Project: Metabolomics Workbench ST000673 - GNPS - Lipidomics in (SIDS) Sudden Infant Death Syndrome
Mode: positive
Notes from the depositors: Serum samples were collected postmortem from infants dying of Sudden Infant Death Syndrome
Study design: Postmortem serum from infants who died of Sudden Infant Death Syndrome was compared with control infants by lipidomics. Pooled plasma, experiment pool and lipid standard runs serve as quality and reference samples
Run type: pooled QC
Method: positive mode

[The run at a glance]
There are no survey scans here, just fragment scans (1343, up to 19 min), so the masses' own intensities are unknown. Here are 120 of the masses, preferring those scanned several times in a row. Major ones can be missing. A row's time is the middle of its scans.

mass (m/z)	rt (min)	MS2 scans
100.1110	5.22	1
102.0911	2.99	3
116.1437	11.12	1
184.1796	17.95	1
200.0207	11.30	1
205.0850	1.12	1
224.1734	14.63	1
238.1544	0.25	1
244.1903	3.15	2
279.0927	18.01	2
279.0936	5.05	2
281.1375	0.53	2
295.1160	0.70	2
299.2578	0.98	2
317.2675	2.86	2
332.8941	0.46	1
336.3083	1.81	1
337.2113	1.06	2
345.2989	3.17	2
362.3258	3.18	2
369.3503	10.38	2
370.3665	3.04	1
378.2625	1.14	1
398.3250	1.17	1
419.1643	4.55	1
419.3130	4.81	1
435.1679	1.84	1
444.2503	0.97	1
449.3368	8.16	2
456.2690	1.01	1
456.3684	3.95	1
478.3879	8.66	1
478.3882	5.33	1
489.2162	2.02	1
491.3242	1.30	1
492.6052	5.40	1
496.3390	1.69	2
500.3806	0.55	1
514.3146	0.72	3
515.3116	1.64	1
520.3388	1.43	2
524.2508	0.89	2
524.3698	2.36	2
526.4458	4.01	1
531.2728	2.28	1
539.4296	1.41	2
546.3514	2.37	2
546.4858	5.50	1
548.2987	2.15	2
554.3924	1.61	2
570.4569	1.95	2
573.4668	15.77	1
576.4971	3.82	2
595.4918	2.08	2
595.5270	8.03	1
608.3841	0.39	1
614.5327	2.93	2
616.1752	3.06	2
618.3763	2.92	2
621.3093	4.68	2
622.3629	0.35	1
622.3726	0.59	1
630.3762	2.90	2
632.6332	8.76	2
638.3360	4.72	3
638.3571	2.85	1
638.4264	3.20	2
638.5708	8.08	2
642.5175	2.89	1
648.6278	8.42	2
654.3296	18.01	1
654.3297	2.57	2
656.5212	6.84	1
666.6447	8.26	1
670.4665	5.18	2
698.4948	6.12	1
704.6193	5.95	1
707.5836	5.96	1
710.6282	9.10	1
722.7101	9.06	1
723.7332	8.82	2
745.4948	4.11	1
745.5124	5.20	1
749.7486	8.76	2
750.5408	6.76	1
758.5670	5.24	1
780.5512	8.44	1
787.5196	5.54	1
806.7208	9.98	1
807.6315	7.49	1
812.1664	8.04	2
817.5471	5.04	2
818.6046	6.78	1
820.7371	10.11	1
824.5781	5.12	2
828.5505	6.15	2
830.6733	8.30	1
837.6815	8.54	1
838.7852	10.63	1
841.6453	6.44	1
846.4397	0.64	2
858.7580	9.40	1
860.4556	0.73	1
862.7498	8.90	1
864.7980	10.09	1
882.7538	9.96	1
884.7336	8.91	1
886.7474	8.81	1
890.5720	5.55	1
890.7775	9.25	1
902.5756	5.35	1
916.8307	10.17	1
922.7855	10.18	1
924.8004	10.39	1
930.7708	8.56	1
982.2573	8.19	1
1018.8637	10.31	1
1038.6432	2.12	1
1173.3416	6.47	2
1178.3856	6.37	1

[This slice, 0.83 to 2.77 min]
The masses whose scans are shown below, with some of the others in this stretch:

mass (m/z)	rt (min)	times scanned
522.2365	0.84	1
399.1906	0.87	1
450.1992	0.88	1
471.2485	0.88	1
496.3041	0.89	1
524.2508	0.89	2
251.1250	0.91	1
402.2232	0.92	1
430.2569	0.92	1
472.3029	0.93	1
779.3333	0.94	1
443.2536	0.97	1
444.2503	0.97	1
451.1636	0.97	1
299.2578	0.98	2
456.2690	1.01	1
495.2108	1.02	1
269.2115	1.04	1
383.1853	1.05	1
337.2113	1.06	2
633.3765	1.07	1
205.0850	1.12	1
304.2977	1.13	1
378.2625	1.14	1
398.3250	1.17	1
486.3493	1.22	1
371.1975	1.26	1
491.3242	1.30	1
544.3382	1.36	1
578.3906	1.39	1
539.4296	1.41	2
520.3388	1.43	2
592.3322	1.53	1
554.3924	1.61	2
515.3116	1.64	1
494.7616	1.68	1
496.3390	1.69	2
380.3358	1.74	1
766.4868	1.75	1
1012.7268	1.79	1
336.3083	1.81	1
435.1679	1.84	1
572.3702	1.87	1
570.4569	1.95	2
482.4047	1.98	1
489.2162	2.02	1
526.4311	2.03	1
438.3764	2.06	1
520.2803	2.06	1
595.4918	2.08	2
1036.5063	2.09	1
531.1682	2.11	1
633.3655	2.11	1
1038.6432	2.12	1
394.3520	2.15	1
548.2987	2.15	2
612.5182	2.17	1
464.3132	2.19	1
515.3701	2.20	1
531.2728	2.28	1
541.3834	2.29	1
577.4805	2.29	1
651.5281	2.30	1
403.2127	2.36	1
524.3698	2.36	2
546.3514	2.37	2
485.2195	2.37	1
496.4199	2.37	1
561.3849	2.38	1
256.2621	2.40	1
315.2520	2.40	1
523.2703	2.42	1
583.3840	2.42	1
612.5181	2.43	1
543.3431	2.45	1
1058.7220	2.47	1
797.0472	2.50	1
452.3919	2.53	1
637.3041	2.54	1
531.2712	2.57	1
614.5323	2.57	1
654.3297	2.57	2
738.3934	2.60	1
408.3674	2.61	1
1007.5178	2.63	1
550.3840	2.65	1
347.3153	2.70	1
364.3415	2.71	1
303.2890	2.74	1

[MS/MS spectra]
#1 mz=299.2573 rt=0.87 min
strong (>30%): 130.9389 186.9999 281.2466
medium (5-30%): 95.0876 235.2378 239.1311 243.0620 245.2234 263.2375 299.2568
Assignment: Mass differences fit H2O to 281.2466, 2 H2O to 263.2375. Ion C18H35O3+, likely [M+H]+ of C18H34O3; structure open. A better scan would help confirm this.
Ranked candidates for C18H34O3 [M+H]+: 10-Oxooctadecanoic acid, CCCCCCCCC(=O)CCCCCCCCC(=O)O: 0.12 | 12-Oxooctadecanoic acid, CCCCCCC(=O)CCCCCCCCCCC(=O)O: 0.06 | 4-Oxooctadecanoic acid, CCCCCCCCCCCCCCC(=O)CCC(=O)O: 0.03 | none of these: 0.79

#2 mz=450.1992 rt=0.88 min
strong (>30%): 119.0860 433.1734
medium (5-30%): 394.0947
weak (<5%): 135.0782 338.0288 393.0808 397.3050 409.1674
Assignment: Mass differences fit NH3 to 433.1734. Low-mass fragments fit 119.0860 C9H11+. Formula candidates: C23H29N3NaO5+, score 0.35; C25H28N3O5+, score 0.23.

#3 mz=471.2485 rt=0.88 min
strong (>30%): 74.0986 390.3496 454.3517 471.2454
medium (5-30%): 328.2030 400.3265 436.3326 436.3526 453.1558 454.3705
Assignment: Unassigned.

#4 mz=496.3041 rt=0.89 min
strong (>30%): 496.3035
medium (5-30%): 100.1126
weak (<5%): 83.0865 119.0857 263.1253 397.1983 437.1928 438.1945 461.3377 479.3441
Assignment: Low-mass fragments fit 119.0857 C9H11+, 100.1126 C6H14N+.

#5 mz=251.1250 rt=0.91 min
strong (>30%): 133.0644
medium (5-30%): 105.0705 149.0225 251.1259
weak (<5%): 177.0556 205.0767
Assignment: Tentative composition C12H20NaO4+. The call may need more than this one scan.

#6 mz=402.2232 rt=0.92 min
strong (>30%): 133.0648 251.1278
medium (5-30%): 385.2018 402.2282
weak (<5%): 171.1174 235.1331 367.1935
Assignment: Formula candidates: C18H32N3O7+, score 0.28.

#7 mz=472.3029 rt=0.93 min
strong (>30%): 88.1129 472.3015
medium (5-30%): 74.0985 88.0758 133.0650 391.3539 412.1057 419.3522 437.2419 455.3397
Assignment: Low-mass fragments fit 88.1129 C5H14N+, 88.0758 C4H10NO+.

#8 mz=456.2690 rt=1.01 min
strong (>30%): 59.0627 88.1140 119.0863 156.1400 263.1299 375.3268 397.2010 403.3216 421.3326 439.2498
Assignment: Low-mass fragments fit 119.0863 C9H11+.

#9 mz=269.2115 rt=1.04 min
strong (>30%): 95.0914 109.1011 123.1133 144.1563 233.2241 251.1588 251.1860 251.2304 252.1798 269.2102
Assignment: Low-mass fragments fit 109.1011 C8H13+.

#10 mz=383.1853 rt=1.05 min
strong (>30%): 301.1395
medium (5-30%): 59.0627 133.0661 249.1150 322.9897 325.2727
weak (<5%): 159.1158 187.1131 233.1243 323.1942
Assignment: No confident match or formula.

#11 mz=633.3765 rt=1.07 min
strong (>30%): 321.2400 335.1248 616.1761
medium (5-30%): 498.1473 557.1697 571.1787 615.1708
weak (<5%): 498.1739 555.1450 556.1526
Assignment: Ion C37H54NaO7+, likely [M+Na]+ of C37H54O7; structure open. Likely class: Prenol lipids.

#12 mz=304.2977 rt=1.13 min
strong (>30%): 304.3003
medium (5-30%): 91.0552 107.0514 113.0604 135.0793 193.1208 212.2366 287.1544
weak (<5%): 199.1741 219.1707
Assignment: Ion formula C21H38N+; adduct and structure open. A better scan would help confirm this.

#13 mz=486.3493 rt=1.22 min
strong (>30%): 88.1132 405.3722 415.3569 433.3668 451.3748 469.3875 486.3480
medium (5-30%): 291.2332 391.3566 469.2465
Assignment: No annotation.

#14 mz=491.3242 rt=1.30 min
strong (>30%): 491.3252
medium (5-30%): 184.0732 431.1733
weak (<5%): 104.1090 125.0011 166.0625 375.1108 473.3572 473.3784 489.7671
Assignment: Tentatively the lipid SM 19:2;O2 (C24H47N2O6P, [M+H]+).

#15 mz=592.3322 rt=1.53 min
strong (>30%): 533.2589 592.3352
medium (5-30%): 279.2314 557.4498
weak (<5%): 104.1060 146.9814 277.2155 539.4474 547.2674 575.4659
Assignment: Mass differences fit C3H9N to 533.2589. Low-mass fragments fit 104.1060 C5H14NO+.

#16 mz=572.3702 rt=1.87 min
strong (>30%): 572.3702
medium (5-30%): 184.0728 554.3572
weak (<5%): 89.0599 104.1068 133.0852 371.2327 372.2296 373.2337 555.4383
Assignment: Fragments are those of a lysophosphatidylcholine. Mass fits LPC 22:4, C30H54NO7P, as [M+H]+. The chain is known only by its carbons and double bonds.

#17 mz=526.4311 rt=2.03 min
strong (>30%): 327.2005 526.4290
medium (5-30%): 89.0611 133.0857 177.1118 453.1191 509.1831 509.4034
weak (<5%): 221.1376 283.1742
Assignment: Ion C27H60NO8+, likely [M+NH4]+ of C27H56O8; structure open.

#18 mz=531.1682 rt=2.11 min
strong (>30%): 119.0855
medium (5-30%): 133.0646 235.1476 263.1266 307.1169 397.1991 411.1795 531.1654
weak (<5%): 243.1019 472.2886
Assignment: Low-mass fragments fit 119.0855 C9H11+. Formula candidates: C27H33O7P2+, score 0.55.

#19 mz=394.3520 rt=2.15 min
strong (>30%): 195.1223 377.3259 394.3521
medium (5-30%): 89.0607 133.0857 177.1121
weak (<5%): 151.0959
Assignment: Ion C21H48NO5+, likely [M+NH4]+ of C21H44O5; structure open. Likely class: Organooxygen compounds.
Ranked candidates for C21H44O5 [M+NH4]+: 2-[2-[2-(2-tridecoxyethoxy)ethoxy]ethoxy]ethanol, CCCCCCCCCCCCCOCCOCCOCCOCCO: 0.26 | 2-[2-[2-[2-(11-methyldodecoxy)ethoxy]ethoxy]ethoxy]ethanol, CC(C)CCCCCCCCCCOCCOCCOCCOCCO: 0.03 | none of these: 0.71

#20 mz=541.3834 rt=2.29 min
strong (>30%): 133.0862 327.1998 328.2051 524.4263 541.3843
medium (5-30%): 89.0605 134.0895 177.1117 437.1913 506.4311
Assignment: Low-mass fragments fit 133.0862 C6H13O3+, 89.0605 C4H9O2+. Often a marker: 133.0862 (polyethylene glycol unit), 89.0605 (polyethylene glycol unit); isomers are possible.

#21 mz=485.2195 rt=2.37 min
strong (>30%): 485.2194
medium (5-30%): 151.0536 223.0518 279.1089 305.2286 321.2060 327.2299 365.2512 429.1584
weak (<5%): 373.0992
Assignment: Mass differences fit C4H8 to 429.1584.

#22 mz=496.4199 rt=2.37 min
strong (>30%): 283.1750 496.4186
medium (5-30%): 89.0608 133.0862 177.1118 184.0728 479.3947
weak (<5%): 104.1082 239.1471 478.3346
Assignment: Ion C26H58NO7+, likely [M+NH4]+ of C26H54O7; structure open. Likely class: Organooxygen compounds.
Ranked candidates for C26H54O7 [M+NH4]+: 3,6,9,12,15,18-Hexaoxadotriacontan-1-ol, CCCCCCCCCCCCCCOCCOCCOCCOCCOCCOCCO: 0.48 | CCCCCCCCCCCCC(C)OCCOCCOCCOCCOCCOCCO (in silico): 0.05 | none of these: 0.47

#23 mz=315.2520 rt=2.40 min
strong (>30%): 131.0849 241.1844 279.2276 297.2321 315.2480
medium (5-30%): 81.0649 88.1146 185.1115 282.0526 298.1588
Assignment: Unassigned.

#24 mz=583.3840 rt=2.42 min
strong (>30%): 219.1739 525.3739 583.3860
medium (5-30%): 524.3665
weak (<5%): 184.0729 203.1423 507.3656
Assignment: Tentative composition C33H51N4O5+.
Ranked candidates for C33H47N3O5 [M+NH4]+: CC(C)(C)c1cc(Cn2c(=O)[nH]c(=O)n(Cc3cc(C(C)(C)C)c(O)c(C(C)(C)C)c3)c2=O)cc(C(C)(C)C)c1O: 0.46 | none of these: 0.54

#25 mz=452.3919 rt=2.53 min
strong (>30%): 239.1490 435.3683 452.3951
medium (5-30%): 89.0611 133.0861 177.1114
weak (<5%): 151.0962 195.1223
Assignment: Ion C24H54NO6+, likely [M+NH4]+ of C24H50O6; structure open. Likely class: Organooxygen compounds.
Ranked candidates for C24H50O6 [M+NH4]+: CCCCCCCCCCCCCCOCCOCCOCCOCCOCCO: 0.43 | CCCCCCCCCCCCC(C)OCCOCCOCCOCCOCCO (in silico): 0.05 | none of these: 0.52

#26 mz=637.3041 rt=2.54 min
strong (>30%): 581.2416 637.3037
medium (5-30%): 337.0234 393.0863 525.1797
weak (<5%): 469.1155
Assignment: Mass differences fit C4H8 to 581.2416. Tentative composition C33H51O8P2+. This ion alone may not settle the call.

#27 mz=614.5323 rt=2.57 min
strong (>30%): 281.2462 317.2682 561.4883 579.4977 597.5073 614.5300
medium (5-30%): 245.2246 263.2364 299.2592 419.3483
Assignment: Mass differences fit NH3 to 597.5073, H2O + NH3 to 579.4977. Ion C36H72NO6+, likely [M+NH4]+ of C36H68O6; structure open.

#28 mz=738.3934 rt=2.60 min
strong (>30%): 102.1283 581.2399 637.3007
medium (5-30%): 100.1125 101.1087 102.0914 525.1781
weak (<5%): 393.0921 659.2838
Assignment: Low-mass fragments fit 102.1283 C6H16N+, 102.0914 C5H12NO+, 100.1125 C6H14N+.

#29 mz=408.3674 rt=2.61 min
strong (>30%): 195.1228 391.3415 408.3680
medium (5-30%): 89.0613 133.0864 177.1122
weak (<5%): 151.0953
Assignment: Mass differences fit NH3 to 391.3415. [M+NH4]+ of C22H46O5; a weak lead is 2-[2-[2-(2-tetradecoxyethoxy)ethoxy]ethoxy]ethanol, CCCCCCCCCCCCCCOCCOCCOCCOCCO or something close to it. Likely class: Organooxygen compounds.

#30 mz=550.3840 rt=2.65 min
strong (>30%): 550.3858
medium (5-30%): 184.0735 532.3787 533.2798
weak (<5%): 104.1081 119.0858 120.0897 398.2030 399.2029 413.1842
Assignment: [M+H]+ of LPC 20:1, C28H56NO7P (rule-based lipid annotation).

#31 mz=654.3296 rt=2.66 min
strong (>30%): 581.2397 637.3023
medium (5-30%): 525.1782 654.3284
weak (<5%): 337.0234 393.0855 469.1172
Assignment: Mass differences fit NH3 to 637.3023. Ion C33H54NO8P2+, likely [M+NH4]+ of C33H50O8P2; structure open.
Ranked candidates for C33H50O8P2 [M+NH4]+: CC(C)(C)c1ccc(OP2(=O)OCC3(CO2)COP(=O)(Oc2ccc(C(C)(C)C)cc2C(C)(C)C)OC3)c(C(C)(C)C)c1: 0.60 | none of these: 0.40

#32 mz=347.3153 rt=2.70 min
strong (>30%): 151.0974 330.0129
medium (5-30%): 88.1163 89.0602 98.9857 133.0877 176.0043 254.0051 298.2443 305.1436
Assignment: Ion formula C20H43O4+; adduct and structure open.

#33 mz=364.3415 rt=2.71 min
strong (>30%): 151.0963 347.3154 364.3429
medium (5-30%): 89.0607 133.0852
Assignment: Mass differences fit NH3 to 347.3154. Likely 2-[2-(2-tetradecoxyethoxy)ethoxy]ethanol, CCCCCCCCCCCCCCOCCOCCOCCO or a close isomer (C20H42O4, [M+NH4]+). Likely class: Organooxygen compounds.

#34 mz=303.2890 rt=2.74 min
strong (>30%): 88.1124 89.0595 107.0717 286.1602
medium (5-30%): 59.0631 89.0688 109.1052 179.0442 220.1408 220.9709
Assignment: Ion formula C18H39O3+; adduct and structure open. This ion alone may not settle the call.

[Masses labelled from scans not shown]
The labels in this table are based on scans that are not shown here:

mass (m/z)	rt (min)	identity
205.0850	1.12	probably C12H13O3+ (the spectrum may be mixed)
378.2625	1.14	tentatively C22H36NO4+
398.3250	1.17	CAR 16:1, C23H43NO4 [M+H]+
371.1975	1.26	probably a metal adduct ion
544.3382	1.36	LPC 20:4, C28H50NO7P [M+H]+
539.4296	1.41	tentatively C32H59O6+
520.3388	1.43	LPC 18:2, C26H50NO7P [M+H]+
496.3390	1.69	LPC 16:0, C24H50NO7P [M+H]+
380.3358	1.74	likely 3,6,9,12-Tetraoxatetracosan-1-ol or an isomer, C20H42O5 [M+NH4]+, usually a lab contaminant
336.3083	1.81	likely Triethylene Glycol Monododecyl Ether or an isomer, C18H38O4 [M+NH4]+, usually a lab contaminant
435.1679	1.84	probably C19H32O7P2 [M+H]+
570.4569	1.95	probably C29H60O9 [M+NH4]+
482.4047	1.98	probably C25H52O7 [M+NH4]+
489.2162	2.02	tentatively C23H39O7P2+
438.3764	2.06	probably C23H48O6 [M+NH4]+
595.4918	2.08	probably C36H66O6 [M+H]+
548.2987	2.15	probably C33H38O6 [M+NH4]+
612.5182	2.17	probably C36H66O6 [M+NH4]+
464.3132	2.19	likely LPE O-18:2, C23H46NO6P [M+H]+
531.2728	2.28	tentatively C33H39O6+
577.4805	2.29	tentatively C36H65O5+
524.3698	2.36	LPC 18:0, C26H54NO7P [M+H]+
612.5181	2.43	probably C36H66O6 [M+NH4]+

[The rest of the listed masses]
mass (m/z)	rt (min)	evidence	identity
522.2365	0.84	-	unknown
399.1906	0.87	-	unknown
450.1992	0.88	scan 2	unknown
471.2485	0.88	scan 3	unknown
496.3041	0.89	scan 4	unknown
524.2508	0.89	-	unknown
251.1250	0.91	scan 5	tentatively C12H20NaO4+
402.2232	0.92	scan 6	unknown
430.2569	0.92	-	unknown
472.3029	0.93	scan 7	unknown
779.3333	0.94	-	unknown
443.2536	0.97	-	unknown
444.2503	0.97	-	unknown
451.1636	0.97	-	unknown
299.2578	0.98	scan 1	probably C18H34O3 [M+H]+
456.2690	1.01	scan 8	unknown
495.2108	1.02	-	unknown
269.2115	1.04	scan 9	unknown
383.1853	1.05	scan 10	unknown
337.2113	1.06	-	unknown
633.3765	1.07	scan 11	probably C37H54O7 [M+Na]+
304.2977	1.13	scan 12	probably C21H38N+
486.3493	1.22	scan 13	unknown
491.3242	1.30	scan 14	tentatively SM 19:2;O2, C24H47N2O6P [M+H]+
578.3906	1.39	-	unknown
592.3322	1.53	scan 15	unknown
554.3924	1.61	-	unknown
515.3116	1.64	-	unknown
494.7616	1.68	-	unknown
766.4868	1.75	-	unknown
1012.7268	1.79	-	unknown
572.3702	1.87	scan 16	LPC 22:4, C30H54NO7P [M+H]+
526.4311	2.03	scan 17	probably C27H56O8 [M+NH4]+
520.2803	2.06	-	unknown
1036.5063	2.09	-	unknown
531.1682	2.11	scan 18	unknown
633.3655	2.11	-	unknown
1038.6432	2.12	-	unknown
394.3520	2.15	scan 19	probably C21H44O5 [M+NH4]+
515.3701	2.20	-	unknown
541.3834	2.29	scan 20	unknown
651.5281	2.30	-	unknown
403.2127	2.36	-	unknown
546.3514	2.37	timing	probably [M+Na]+ of the molecule that gives 524.3698 (LPC 18:0)
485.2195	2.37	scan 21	unknown
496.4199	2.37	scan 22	probably C26H54O7 [M+NH4]+, in a PEG-type series, so probably a contaminant
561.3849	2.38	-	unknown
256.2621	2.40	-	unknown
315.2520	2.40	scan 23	unknown
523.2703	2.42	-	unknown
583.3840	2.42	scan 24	tentatively C33H51N4O5+
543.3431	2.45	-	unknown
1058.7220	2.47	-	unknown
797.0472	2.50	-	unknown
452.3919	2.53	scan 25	probably C24H50O6 [M+NH4]+, in a PEG-type series, so probably a contaminant
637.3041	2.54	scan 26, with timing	probably [M+H]+ of the molecule that gives 654.3297 (C33H50O8P2)
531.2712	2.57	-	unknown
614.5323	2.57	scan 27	probably C36H68O6 [M+NH4]+
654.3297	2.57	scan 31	probably C33H50O8P2 [M+NH4]+
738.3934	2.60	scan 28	unknown
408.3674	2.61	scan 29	tentatively 2-[2-[2-(2-tetradecoxyethoxy)ethoxy]ethoxy]ethanol or an isomer, C22H46O5 [M+NH4]+, usually a lab contaminant
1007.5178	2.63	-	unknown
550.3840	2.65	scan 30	LPC 20:1, C28H56NO7P [M+H]+
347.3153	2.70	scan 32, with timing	probably [M+H]+ of the molecule that gives 364.3415 (likely 2-[2-(2-tetradecoxyethoxy)ethoxy]ethanol or an isomer), usually a lab contaminant
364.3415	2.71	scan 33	likely 2-[2-(2-tetradecoxyethoxy)ethoxy]ethanol or an isomer, C20H42O4 [M+NH4]+, usually a lab contaminant
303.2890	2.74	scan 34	probably C18H39O3+

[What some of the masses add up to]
- At 2.36 min, 2 masses probably come from one molecule, LPC 18:0 (C26H54NO7P): 524.3698 [M+H]+ and 546.3514 [M+Na]+.
- At 2.57 min, 2 masses probably come from one molecule, C33H50O8P2: 654.3297 [M+NH4]+ and 637.3041 [M+H]+.
- At 2.71 min, 2 masses probably come from one molecule, likely 2-[2-(2-tetradecoxyethoxy)ethoxy]ethanol or an isomer (C20H42O4), usually a lab contaminant: 364.3415 [M+NH4]+ and 347.3153 [M+H]+.